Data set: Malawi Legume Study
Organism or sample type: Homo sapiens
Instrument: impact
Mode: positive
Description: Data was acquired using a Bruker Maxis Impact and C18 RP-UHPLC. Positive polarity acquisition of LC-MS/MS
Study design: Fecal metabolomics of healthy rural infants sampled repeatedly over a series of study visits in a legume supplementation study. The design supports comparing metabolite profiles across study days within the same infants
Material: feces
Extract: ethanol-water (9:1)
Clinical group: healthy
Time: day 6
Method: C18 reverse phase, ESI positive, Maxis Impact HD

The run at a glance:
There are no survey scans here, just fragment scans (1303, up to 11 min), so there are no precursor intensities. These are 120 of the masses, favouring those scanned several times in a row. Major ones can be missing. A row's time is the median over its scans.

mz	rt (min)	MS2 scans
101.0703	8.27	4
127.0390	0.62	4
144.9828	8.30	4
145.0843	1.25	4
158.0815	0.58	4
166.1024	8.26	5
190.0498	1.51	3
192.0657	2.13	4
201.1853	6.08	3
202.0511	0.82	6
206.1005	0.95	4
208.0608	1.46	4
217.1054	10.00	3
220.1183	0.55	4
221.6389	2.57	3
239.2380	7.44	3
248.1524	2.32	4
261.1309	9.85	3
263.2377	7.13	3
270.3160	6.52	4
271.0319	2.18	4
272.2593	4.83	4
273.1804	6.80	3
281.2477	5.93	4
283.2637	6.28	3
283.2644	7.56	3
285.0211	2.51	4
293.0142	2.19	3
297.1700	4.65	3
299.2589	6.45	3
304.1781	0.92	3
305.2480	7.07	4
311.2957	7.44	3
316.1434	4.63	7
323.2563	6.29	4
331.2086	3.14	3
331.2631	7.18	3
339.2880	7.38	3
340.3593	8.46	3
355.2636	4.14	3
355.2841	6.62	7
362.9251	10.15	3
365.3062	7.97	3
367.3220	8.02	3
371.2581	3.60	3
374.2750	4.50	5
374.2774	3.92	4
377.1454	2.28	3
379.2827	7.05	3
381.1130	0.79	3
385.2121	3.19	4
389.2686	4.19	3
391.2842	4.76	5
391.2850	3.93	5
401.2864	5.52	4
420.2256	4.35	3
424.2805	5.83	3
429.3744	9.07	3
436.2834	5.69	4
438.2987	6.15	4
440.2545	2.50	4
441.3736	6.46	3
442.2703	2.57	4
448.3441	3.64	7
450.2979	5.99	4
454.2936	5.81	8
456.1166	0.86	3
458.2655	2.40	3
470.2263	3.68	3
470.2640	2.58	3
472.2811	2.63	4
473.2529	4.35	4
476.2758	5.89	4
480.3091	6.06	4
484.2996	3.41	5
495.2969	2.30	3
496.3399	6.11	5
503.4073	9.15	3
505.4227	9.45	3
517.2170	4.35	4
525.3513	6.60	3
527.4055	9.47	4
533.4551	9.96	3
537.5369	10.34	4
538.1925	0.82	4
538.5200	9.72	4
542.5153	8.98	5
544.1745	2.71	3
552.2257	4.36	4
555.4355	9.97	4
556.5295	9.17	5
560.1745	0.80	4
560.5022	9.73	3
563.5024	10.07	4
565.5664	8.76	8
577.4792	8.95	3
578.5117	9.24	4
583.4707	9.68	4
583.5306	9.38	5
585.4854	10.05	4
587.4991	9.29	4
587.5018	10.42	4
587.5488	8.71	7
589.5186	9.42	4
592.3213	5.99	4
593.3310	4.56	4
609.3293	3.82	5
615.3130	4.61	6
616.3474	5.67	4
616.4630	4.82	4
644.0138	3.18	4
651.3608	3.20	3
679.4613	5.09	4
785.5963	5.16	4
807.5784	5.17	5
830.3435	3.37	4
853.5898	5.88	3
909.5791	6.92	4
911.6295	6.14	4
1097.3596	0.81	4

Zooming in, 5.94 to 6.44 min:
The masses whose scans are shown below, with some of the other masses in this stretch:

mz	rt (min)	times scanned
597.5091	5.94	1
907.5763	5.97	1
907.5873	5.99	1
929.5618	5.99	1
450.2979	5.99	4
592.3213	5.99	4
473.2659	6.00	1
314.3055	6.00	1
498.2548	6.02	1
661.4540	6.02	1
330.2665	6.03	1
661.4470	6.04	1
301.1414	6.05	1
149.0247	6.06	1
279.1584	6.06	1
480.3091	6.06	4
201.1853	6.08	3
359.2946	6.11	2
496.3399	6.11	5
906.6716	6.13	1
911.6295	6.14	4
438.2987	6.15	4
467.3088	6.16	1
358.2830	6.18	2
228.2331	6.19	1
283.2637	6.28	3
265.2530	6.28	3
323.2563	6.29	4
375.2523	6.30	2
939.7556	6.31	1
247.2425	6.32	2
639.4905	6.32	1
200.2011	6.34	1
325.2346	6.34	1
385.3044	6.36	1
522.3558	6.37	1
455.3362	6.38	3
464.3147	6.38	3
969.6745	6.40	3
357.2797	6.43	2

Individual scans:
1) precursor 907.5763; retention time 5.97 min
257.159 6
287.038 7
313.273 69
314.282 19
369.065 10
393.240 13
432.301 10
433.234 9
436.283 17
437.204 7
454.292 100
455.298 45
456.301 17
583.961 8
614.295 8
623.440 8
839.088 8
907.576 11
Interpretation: Composition C42H89N2O14P2+; not identified further. Class: Glycerophospholipids.
Peak formulas, by exact mass:
907.576 = C42H89N2O14P2+ precursor
314.282 = C22H36N+

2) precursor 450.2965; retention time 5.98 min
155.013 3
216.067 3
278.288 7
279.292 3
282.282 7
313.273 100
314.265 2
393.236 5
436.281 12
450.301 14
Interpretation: A weak lead: LPE O-17:2, C22H44NO6P, [M+H]+. A better scan would help confirm this.
Peak formulas, by exact mass:
450.301 = C22H45NO6P+ precursor
436.281 = C21H43NO6P+ (CH2 lost)
393.236 = C19H38O6P+ (C3H7N lost)
313.273 = C19H37O3+
282.282 = C18H36NO+

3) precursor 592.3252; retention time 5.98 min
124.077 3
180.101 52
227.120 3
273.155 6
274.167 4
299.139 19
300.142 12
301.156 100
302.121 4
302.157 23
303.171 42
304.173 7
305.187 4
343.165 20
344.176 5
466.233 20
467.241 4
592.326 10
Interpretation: Formula candidates: C28H51NO10P+, score 0.18; C35H46NO7+, score 0.14.

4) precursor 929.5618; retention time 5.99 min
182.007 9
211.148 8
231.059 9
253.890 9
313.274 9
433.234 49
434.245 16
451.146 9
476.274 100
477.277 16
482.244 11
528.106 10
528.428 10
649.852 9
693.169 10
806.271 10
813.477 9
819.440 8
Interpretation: A weak lead: LPE 16:0, C21H44NO7P, [2M+Na]+. Another ion of the same compound would help confirm this.

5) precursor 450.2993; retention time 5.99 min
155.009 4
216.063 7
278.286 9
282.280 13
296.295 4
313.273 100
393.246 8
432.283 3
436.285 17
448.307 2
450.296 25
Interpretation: A weak lead: LPE O-17:2, C22H44NO6P, [M+H]+. A better scan would help confirm this.
Peak formulas, by exact mass:
450.296 = C22H45NO6P+ precursor
436.285 = C21H43NO6P+ (CH2 lost)
313.273 = C19H37O3+
282.280 = C18H36NO+
278.286 = C19H36N+

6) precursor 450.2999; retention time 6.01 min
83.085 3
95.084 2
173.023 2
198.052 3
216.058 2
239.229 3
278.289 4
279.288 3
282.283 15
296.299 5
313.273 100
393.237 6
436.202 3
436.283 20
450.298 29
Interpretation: A weak lead: LPE O-17:2, C22H44NO6P, [M+H]+. A better scan would help confirm this.
Peak formulas, by exact mass:
450.298 = C22H45NO6P+ precursor
436.283 = C21H43NO6P+ (CH2 lost)
393.237 = C19H38O6P+ (C3H7N lost)
313.273 = C19H37O3+

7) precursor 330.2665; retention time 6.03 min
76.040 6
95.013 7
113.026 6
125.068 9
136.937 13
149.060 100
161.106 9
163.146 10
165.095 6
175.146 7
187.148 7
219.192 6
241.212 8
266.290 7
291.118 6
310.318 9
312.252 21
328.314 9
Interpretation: Best ion formula, uncertain: C18H36NO4+.
Peak formulas, by exact mass:
312.252 = C18H34NO3+ (H2O lost)
175.146 = C13H19+
163.146 = C12H19+
149.060 = C9H9O2+
95.013 = C5H3O2+
76.040 = C2H6NO2+

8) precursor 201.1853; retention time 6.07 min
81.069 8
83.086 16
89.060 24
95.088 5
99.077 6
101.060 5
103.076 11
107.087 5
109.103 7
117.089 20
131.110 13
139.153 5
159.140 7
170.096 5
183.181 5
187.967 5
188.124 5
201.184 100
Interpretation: Best ion formula, uncertain: C12H25O2+.

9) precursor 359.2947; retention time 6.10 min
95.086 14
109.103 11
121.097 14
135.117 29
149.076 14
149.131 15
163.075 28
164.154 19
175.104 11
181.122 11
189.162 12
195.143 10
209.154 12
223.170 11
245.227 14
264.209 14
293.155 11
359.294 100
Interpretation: Best ion formula, uncertain: C24H39O2+.
Peak formulas, by exact mass:
359.294 = C24H39O2+ precursor
245.227 = C18H29+
223.170 = C14H23O2+
209.154 = C13H21O2+
189.162 = C14H21+
181.122 = C11H17O2+
163.075 = C10H11O2+
149.131 = C11H17+
135.117 = C10H15+
109.103 = C8H13+
95.086 = C7H11+

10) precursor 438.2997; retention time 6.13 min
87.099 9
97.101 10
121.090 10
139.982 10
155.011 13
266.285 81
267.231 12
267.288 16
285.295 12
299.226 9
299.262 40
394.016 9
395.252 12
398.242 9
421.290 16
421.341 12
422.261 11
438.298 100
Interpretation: A weak lead: LPE O-16:1, C21H44NO6P, [M+H]+. A better scan would help confirm this.
Peak formulas, by exact mass:
395.252 = C19H40O6P+ (C2H5N lost)
267.231 = C17H31O2+
266.285 = C18H36N+
97.101 = C7H13+

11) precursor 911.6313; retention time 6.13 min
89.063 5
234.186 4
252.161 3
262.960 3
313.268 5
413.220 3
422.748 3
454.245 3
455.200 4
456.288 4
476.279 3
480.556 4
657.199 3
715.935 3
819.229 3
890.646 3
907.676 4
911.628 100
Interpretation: Best ion formula, uncertain: C45H92NaO16+. Another ion of the same compound would help confirm this.

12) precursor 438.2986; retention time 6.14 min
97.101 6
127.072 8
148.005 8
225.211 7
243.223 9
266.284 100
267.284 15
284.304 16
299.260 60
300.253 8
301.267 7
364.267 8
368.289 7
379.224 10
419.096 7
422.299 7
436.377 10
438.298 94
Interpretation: Best ion formula, uncertain: C21H45NO6P+.
Peak formulas, by exact mass:
438.298 = C21H45NO6P+ precursor
379.224 = C18H36O6P+ (C3H9N lost)
368.289 = C18H43NO4P+ (C3H2O2 lost)
300.253 = C17H34NO3+
299.260 = C18H35O3+
266.284 = C18H36N+
97.101 = C7H13+

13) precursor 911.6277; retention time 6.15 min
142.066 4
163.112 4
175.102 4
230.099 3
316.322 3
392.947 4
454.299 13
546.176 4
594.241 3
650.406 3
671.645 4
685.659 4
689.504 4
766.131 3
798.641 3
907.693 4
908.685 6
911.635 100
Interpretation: Best ion formula, uncertain: C45H92NaO16+. Another ion of the same compound would help confirm this.

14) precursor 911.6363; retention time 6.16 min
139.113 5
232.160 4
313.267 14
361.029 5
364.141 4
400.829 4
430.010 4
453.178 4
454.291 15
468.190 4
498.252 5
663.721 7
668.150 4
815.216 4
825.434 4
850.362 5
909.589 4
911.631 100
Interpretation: Best ion formula, uncertain: C45H92NaO16+. Another ion of the same compound would help confirm this.

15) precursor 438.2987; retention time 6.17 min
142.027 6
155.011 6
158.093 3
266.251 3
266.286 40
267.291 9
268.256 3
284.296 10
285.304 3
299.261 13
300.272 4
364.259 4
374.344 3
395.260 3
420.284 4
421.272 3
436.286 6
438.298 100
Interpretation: Best ion formula, uncertain: C21H45NO6P+.
Peak formulas, by exact mass:
438.298 = C21H45NO6P+ precursor
421.272 = C21H42O6P+ (NH3 lost)
420.284 = C21H43NO5P+ (H2O lost)
395.260 = C19H40O6P+ (C2H5N lost)
364.259 = C18H39NO4P+ (C3H6O2 lost)
299.261 = C18H35O3+
284.296 = C18H38NO+
266.286 = C18H36N+
266.251 = C17H32NO+

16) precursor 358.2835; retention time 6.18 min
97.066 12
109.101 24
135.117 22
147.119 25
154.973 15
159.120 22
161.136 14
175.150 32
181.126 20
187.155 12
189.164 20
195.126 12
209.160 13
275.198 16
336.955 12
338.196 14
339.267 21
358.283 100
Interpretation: Small ions: 135.117 C10H15+.

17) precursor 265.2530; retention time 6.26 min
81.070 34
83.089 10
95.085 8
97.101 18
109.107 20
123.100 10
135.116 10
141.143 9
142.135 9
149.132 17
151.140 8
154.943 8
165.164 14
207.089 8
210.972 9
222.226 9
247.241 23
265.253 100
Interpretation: A weak lead: FA 18:1, C18H34O2, [M+H-H2O]+.

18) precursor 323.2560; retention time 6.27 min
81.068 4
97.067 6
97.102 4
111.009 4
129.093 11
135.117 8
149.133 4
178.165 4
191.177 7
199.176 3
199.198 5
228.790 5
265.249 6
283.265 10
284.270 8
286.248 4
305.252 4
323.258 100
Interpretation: Composition C20H35O3+; not identified further. A better scan would help confirm this.

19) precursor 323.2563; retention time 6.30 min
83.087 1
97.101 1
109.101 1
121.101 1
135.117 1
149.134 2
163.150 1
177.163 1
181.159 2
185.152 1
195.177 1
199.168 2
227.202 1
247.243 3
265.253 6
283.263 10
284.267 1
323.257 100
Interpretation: Best ion formula, uncertain: C18H36NaO3+.
Peak formulas, by exact mass:
323.257 = C18H36NaO3+ precursor
283.263 = C18H35O2+ (HNaO lost)
265.253 = C18H33O+
247.243 = C18H31+
227.202 = C14H27O2+ (C4H9NaO lost)
199.168 = C12H23O2+
185.152 = C11H21O2+
181.159 = C12H21O+
149.134 = C11H17+
135.117 = C10H15+
121.101 = C9H13+
109.101 = C8H13+
97.101 = C7H13+
83.087 = C6H11+

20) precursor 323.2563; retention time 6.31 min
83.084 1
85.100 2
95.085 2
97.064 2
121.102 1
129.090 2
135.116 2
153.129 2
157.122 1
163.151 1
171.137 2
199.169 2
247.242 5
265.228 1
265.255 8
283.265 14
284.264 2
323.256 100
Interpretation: Best ion formula, uncertain: C18H36NaO3+.
Peak formulas, by exact mass:
323.256 = C18H36NaO3+ precursor
283.265 = C18H35O2+ (HNaO lost)
247.242 = C18H31+
199.169 = C12H23O2+
171.137 = C10H19O2+
157.122 = C9H17O2+
153.129 = C10H17O+
129.090 = C7H13O2+
121.102 = C9H13+
97.064 = C6H9O+
85.100 = C6H13+
83.084 = C6H11+

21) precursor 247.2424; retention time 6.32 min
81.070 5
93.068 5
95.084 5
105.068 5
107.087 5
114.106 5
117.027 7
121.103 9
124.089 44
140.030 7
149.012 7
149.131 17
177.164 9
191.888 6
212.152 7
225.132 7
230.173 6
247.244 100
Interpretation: Elutes with scan 17, and the two masses fit one molecule, C18H34O2, as [M+H-H2O]+ there and [M+H-2H2O]+ here. That would make the ion C18H31+.

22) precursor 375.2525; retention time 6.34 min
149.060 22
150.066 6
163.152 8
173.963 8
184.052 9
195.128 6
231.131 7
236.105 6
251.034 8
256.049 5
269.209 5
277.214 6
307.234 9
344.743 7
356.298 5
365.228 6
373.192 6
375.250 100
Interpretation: Composition C21H36NaO4+; not identified further. Another ion of the same compound would help confirm this.

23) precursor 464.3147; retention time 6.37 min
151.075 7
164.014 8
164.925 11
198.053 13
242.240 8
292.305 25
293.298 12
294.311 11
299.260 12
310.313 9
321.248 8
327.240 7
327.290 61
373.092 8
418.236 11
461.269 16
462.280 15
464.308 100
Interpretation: Composition C23H47NO6P+; not identified further. A better scan would help confirm this.

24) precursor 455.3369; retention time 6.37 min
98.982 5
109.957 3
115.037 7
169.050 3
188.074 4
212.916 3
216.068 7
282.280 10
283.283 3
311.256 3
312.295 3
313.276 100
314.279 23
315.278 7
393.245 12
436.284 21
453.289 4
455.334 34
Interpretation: Best ion formula, uncertain: C24H48NaO6+. A better scan would help confirm this.
Peak formulas, by exact mass:
455.334 = C24H48NaO6+ precursor
313.276 = C19H37O3+
115.037 = C3H8NaO3+

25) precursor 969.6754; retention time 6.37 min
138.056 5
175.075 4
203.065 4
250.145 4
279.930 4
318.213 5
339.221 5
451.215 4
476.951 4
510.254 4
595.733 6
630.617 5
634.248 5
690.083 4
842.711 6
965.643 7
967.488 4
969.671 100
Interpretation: Best ion formula, uncertain: C48H98NaO17+. Another ion of the same compound would help confirm this.

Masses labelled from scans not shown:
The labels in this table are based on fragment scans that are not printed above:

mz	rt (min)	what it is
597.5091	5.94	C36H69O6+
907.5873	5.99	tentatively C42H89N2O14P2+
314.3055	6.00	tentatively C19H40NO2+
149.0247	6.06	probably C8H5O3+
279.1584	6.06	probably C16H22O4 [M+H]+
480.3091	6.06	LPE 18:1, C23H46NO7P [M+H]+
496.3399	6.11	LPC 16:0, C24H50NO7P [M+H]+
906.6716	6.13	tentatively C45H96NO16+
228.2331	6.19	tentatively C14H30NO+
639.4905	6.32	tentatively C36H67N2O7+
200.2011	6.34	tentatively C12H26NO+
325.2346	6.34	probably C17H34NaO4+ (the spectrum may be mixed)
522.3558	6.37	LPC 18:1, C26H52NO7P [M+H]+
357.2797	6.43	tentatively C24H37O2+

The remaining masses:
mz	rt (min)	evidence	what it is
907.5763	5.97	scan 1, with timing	probably [2M+H]+ of the molecule that gives 929.5618 (tentatively LPE 16:0)
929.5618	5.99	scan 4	tentatively LPE 16:0, C21H44NO7P [2M+Na]+
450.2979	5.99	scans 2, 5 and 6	tentatively LPE O-17:2, C22H44NO6P [M+H]+
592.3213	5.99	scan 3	unlabelled
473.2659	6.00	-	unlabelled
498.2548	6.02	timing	probably [M+2Na-H]+ of the molecule that gives 929.5618 (tentatively LPE 16:0)
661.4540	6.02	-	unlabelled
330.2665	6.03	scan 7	tentatively C18H36NO4+
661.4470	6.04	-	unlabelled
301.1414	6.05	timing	probably [M+Na]+ of the molecule that gives 279.1584 (C16H22O4)
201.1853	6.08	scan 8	tentatively C12H25O2+
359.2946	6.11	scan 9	tentatively C24H39O2+
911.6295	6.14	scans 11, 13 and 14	tentatively C45H92NaO16+
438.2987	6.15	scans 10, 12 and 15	tentatively LPE O-16:1, C21H44NO6P [M+H]+
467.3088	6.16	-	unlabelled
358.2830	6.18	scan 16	unlabelled
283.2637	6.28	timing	probably [M+H]+ of the molecule that gives 265.2530 (tentatively FA 18:1)
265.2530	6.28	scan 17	tentatively FA 18:1, C18H34O2 [M+H-H2O]+
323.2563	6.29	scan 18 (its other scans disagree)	probably C20H35O3+
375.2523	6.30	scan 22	probably C21H36NaO4+
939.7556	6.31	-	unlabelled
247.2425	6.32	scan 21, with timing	probably [M+H-2H2O]+ of the molecule that gives 265.2530 (tentatively FA 18:1)
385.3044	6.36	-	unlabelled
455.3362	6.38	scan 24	tentatively C24H48NaO6+
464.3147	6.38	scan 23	probably C23H47NO6P+
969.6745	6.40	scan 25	tentatively C48H98NaO17+

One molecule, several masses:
- At 5.99 min, 3 masses probably come from one molecule, tentatively LPE 16:0 (C21H44NO7P): 929.5618 [2M+Na]+, 498.2548 [M+2Na-H]+ and 907.5763 [2M+H]+.
- At 6.06 min, 2 masses probably come from one molecule, C16H22O4: 279.1584 [M+H]+ and 301.1414 [M+Na]+.
- At 6.28 min, 3 masses probably come from one molecule, tentatively FA 18:1 (C18H34O2): 265.2530 [M+H-H2O]+, 283.2637 [M+H]+ and 247.2425 [M+H-2H2O]+.